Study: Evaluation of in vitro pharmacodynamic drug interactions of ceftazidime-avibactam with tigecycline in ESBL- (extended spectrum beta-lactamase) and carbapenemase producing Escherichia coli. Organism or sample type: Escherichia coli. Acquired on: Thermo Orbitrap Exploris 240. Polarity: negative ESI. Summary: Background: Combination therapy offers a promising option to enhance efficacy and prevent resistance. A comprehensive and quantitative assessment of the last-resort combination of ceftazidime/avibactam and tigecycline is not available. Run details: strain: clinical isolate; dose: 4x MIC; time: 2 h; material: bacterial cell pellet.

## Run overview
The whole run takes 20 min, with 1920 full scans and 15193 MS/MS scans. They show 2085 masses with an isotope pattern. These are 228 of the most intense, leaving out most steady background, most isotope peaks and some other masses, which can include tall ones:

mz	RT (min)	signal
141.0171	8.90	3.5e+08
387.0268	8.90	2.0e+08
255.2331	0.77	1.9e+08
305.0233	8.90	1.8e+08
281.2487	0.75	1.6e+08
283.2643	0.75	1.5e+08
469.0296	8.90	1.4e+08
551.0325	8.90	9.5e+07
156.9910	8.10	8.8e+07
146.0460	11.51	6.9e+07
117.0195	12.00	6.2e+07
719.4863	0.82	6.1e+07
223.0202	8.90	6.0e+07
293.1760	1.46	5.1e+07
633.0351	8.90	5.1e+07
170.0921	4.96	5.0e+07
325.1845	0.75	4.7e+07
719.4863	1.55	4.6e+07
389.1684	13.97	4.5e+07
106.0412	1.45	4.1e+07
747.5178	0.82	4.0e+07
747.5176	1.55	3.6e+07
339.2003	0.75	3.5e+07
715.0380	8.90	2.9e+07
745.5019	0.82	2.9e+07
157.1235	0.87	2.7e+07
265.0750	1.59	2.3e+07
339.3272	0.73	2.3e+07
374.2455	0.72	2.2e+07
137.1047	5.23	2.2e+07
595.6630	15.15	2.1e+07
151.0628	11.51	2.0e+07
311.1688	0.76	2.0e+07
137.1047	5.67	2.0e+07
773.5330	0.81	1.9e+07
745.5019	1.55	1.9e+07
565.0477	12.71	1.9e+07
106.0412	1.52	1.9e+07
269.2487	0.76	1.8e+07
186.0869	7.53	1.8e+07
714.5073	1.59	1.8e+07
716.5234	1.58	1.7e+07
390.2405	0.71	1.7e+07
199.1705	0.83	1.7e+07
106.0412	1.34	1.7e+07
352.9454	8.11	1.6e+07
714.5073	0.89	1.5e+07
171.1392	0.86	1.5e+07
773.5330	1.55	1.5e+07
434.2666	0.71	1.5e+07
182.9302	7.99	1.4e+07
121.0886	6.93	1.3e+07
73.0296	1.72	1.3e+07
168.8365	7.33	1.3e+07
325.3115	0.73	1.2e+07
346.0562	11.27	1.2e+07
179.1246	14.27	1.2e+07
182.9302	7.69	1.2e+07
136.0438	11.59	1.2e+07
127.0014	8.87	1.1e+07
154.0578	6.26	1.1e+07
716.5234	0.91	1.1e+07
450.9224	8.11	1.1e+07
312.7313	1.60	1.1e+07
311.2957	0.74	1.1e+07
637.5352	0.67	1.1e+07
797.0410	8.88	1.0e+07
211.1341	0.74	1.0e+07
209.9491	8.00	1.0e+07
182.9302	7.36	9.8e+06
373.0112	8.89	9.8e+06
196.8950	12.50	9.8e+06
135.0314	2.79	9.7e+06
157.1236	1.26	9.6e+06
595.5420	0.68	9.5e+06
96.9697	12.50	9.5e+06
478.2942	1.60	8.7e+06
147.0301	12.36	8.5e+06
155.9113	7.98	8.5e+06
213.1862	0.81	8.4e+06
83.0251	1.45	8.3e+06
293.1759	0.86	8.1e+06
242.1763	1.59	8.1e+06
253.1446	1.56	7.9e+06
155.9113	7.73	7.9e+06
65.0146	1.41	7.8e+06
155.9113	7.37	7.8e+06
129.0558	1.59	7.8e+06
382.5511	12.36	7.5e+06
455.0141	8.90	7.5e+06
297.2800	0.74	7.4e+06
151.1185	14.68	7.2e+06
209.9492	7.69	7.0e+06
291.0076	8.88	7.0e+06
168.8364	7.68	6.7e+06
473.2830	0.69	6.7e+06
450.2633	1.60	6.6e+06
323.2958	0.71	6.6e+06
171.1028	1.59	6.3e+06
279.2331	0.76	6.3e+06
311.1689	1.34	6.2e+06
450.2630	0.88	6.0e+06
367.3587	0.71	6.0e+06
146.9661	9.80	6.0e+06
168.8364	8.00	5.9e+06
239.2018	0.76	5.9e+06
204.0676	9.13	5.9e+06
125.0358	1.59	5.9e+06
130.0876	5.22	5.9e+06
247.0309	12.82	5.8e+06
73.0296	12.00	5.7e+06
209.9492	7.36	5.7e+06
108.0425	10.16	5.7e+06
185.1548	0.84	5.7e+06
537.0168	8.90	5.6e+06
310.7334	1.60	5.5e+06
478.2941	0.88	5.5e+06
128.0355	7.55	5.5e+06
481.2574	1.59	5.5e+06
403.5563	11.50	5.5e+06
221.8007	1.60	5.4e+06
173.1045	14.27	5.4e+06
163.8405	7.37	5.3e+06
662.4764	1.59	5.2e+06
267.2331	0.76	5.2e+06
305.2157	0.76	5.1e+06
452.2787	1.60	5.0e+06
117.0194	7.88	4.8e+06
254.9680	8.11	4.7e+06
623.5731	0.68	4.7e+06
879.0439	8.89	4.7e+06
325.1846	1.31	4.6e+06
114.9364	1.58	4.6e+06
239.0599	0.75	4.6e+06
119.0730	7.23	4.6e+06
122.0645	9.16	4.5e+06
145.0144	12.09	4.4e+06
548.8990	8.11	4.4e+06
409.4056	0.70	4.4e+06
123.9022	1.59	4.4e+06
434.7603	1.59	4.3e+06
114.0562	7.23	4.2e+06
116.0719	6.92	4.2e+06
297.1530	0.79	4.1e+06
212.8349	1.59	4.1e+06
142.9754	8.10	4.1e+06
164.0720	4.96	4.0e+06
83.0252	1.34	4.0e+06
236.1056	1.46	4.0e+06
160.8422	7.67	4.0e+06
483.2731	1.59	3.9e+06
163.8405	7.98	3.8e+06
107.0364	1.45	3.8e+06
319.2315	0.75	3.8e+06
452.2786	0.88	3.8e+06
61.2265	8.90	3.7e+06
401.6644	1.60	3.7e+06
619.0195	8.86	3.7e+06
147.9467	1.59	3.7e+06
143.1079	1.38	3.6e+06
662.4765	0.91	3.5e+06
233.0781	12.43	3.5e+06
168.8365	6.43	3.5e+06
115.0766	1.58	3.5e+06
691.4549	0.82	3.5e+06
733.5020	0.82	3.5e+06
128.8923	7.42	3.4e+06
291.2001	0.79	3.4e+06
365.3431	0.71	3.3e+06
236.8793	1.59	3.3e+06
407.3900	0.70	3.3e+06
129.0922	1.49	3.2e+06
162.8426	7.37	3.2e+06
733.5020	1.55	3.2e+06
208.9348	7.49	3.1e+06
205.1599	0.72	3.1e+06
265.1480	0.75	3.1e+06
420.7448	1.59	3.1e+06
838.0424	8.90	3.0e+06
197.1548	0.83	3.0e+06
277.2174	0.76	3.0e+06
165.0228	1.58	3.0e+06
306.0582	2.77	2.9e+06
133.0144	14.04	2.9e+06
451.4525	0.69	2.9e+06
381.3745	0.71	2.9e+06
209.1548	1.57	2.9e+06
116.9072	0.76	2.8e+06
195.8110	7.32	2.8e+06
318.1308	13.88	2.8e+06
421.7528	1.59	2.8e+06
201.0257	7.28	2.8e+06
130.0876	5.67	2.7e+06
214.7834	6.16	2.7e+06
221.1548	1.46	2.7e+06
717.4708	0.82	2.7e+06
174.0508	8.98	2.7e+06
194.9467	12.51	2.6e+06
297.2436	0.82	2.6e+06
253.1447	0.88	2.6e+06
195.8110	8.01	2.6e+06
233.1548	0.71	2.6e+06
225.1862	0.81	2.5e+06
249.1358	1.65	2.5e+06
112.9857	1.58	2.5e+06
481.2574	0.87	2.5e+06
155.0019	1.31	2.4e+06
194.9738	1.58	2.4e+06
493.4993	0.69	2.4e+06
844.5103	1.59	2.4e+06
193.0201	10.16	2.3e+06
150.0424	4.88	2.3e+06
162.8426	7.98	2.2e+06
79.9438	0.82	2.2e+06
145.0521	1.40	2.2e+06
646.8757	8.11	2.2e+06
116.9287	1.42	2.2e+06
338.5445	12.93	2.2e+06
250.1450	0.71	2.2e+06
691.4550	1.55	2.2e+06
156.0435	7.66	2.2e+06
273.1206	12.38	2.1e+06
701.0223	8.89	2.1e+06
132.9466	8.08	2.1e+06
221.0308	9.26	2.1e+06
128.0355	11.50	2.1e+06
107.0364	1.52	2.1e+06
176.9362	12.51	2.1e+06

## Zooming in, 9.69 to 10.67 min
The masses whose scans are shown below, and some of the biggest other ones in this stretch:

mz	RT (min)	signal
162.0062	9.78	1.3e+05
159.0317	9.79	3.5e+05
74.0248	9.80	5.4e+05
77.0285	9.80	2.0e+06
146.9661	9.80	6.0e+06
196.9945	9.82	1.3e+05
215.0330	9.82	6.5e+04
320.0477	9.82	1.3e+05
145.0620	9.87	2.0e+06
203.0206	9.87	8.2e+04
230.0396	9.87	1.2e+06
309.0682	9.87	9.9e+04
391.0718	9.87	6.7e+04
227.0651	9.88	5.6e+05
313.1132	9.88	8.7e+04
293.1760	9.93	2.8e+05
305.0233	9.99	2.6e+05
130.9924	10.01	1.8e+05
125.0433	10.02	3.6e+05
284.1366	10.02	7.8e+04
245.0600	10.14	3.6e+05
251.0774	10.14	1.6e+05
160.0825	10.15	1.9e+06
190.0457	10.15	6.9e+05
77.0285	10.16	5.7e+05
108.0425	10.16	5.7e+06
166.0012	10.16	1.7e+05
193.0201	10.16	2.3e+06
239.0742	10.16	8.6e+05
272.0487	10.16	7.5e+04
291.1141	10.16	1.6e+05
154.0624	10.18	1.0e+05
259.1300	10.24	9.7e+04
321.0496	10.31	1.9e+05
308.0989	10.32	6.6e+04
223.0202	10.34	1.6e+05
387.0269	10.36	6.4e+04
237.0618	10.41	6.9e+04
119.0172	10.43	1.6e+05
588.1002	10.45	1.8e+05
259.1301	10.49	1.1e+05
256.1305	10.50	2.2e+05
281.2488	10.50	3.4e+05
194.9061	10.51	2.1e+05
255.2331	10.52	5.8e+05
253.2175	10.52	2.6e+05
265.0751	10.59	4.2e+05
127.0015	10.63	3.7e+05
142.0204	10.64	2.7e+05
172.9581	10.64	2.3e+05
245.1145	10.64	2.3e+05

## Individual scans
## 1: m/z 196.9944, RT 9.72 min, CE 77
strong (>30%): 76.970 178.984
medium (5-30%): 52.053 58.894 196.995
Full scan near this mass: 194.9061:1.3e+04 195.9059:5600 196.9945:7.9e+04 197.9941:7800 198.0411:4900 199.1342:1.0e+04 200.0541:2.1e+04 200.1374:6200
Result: Likely inorganic or metal-containing ion. This scan alone may not settle the call.

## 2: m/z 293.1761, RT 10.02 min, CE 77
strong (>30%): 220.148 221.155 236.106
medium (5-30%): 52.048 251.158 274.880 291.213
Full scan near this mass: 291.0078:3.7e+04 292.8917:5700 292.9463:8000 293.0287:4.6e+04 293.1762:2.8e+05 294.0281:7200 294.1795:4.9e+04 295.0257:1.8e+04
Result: Formula candidates: C17H25O4-, score 0.86. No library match.

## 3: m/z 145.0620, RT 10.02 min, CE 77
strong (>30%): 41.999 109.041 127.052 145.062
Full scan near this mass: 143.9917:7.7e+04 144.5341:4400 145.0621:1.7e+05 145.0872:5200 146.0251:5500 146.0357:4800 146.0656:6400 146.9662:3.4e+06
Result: Likely Glutamine, NC(=O)CCC(N)C(=O)O (C5H10N2O3, [M-H]-).
Ranked candidates for C5H10N2O3 [M-H]-: Glutamine, NC(=O)CCC(N)C(=O)O 73%; Isoglutamine, NC(=O)C(N)CCC(=O)O 4%; 2-(2-hydroxyethyl)propanediamide, NC(=O)C(CCO)C(N)=O 4%; something else 19%
Peaks: 41.999 = CNO- cyanate; 109.041 = C5H5N2O- loss of 2 H2O; 127.052 = C5H7N2O2- loss of H2O; 145.062 = precursor

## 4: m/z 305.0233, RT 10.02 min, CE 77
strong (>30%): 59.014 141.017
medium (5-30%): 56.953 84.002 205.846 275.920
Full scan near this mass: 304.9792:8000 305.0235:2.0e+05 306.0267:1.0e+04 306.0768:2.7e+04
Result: Reads as salt cluster ion (C8H12O8Na3-). This scan alone may not settle the call.

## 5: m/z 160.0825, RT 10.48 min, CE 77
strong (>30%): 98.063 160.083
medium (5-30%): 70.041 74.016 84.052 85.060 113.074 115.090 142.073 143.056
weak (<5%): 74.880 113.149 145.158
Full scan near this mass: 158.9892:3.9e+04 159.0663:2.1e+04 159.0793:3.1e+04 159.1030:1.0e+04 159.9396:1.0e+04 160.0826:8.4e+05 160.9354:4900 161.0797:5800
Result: Precursor loses NH3 to 143.056, H2O to 142.073. No formula scored well. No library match.

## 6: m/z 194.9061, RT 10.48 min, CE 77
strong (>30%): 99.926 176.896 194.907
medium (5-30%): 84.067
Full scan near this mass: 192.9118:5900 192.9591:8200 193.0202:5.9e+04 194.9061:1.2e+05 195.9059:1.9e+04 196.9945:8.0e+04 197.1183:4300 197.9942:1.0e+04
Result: Likely inorganic or metal-containing ion. This scan alone may not settle the call.

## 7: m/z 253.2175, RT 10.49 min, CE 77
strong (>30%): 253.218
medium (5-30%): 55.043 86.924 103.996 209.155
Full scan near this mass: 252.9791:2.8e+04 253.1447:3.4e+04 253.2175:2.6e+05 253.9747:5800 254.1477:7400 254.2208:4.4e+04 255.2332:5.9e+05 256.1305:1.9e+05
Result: Likely formula C16H30O2 ([M-H]-, ion C16H29O2-).

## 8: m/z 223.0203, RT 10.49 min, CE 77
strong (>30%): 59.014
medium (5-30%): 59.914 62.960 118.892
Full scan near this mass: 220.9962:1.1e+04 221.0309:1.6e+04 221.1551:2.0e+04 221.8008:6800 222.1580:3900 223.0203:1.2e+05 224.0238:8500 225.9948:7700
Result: Likely inorganic or metal-containing ion.

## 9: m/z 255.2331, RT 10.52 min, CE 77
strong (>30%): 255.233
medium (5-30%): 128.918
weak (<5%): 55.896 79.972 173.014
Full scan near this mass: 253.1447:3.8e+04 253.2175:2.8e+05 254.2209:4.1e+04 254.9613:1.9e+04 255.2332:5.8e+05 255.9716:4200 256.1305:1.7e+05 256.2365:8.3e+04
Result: Ion formula C16H31O2-; adduct and structure open.

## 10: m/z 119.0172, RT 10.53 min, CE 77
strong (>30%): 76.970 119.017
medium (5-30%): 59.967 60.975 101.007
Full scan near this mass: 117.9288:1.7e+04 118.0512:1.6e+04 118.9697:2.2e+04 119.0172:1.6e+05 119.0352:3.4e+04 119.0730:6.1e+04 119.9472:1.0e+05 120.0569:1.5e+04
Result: Tentative composition C4H7O2S-. Class: Sulfonyls.
Peaks: 60.975 = CHOS- loss of C3H6O; 76.970 = CHO2S- loss of C3H6; 101.007 = C4H5OS- loss of H2O; 119.017 = precursor

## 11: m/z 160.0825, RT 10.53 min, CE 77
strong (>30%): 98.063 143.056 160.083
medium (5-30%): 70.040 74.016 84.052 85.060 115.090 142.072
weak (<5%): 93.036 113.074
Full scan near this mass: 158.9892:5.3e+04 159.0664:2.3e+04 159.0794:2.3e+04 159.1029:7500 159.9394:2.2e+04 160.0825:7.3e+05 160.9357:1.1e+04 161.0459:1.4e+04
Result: Precursor loses NH3 to 143.056, H2O to 142.072. No formula scored well. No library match.

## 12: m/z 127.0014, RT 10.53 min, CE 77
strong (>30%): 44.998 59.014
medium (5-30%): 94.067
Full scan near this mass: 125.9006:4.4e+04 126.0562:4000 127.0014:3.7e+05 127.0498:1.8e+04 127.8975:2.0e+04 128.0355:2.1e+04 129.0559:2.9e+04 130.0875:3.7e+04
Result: Reads as salt cluster ion (C3H4O4Na-). This scan alone may not settle the call.

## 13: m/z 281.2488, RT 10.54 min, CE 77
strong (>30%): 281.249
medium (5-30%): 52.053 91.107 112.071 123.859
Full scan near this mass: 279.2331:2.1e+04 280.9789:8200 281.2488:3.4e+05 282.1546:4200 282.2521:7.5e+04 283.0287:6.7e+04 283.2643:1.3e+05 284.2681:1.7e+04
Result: Ion formula C18H33O2-; adduct and structure open.

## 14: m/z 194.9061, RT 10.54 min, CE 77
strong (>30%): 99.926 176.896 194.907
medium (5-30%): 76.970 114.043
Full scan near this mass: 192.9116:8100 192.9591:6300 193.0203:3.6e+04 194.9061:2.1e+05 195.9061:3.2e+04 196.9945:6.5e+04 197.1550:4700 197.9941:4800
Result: Likely inorganic or metal-containing ion.

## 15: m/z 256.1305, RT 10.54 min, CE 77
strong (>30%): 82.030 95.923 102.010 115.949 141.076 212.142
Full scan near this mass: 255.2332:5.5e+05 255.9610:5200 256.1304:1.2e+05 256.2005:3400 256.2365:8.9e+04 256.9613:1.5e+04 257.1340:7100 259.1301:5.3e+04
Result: [M-H]- of C11H19N3O4; a weak lead is PyroGlu-Lys, NCCCCC(NC(=O)C1CCC(=O)N1)C(=O)O or something close to it. Class: Carboxylic acids and derivatives. This scan alone may not settle the call.
Peaks: 82.030 = C4H4NO-; 212.142 = C10H18N3O2- loss of CO2

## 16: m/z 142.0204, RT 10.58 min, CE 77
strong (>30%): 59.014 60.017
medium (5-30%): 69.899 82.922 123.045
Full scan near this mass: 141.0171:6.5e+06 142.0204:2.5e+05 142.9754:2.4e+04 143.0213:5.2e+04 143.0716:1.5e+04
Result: No formula scored well. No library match.

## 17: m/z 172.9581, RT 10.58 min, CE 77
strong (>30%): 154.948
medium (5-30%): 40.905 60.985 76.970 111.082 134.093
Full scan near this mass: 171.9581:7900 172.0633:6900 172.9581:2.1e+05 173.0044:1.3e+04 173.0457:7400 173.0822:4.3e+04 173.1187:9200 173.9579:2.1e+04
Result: Likely inorganic or metal-containing ion.

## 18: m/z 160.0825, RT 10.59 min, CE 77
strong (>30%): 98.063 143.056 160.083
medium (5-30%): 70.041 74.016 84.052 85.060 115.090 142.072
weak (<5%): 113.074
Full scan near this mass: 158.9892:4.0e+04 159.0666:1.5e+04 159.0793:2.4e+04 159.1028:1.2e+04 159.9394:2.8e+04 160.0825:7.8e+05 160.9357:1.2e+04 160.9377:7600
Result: Precursor loses NH3 to 143.056, H2O to 142.072. No formula scored well. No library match.

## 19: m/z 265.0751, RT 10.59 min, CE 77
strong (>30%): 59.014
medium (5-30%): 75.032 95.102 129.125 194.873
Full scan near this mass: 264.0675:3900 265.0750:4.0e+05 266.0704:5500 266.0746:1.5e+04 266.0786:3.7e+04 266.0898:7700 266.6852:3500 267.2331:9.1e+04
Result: Tentative composition C10H17O6S-. This scan alone may not settle the call.
Peaks: 59.014 = C2H3O2-

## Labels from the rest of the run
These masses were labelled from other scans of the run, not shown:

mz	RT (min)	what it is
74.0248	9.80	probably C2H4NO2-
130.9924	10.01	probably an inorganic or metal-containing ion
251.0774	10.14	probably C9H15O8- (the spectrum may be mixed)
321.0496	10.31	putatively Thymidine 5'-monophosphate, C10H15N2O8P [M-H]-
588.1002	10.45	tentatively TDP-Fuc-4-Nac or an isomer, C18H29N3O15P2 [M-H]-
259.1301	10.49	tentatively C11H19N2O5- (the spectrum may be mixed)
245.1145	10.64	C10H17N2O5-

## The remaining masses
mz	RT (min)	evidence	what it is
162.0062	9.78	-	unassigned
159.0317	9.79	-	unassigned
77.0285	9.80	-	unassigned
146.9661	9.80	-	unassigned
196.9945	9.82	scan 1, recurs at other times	probably an inorganic or metal-containing ion (perhaps background, or a peak's tail)
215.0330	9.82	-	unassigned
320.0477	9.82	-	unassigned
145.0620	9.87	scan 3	likely Glutamine, C5H10N2O3 [M-H]-
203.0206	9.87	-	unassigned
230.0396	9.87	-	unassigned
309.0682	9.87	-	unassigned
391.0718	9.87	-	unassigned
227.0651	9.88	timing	probably [M-H+CH3COONa]- of the molecule that gives 145.0620 (likely Glutamine)
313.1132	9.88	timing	probably [2M+Na-2H]- of the molecule that gives 145.0620 (likely Glutamine)
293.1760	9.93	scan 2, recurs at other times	unassigned (perhaps background, or a peak's tail)
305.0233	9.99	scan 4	probably a salt cluster ion
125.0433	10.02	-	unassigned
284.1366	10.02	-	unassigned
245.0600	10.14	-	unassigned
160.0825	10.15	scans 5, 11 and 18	unassigned
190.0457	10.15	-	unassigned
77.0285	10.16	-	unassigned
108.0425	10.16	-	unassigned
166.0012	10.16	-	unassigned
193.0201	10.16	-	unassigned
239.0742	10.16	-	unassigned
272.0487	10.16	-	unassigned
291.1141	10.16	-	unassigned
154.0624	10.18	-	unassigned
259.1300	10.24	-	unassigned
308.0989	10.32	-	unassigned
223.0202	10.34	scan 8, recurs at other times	probably an inorganic or metal-containing ion (perhaps background, or a peak's tail)
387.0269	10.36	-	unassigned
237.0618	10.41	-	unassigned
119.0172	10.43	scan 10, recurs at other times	tentatively C4H7O2S- (perhaps background, or a peak's tail)
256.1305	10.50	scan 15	tentatively PyroGlu-Lys or an isomer, C11H19N3O4 [M-H]-
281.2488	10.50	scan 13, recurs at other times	probably C18H33O2- (perhaps background, or a peak's tail)
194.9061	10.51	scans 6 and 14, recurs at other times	probably an inorganic or metal-containing ion (perhaps background, or a peak's tail)
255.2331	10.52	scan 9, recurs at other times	probably C16H31O2- (perhaps background, or a peak's tail)
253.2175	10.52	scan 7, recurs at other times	probably C16H30O2 [M-H]- (perhaps background, or a peak's tail)
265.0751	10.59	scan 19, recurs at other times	tentatively C10H17O6S- (perhaps background, or a peak's tail)
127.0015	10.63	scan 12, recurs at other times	probably a salt cluster ion (perhaps background, or a peak's tail)
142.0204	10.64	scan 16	unassigned
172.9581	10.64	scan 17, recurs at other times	probably an inorganic or metal-containing ion (perhaps background, or a peak's tail)

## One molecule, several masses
- At 9.87 min, 3 masses probably come from one molecule, likely Glutamine (C5H10N2O3): 145.0620 [M-H]-, 227.0651 [M-H+CH3COONa]- and 313.1132 [2M+Na-2H]-.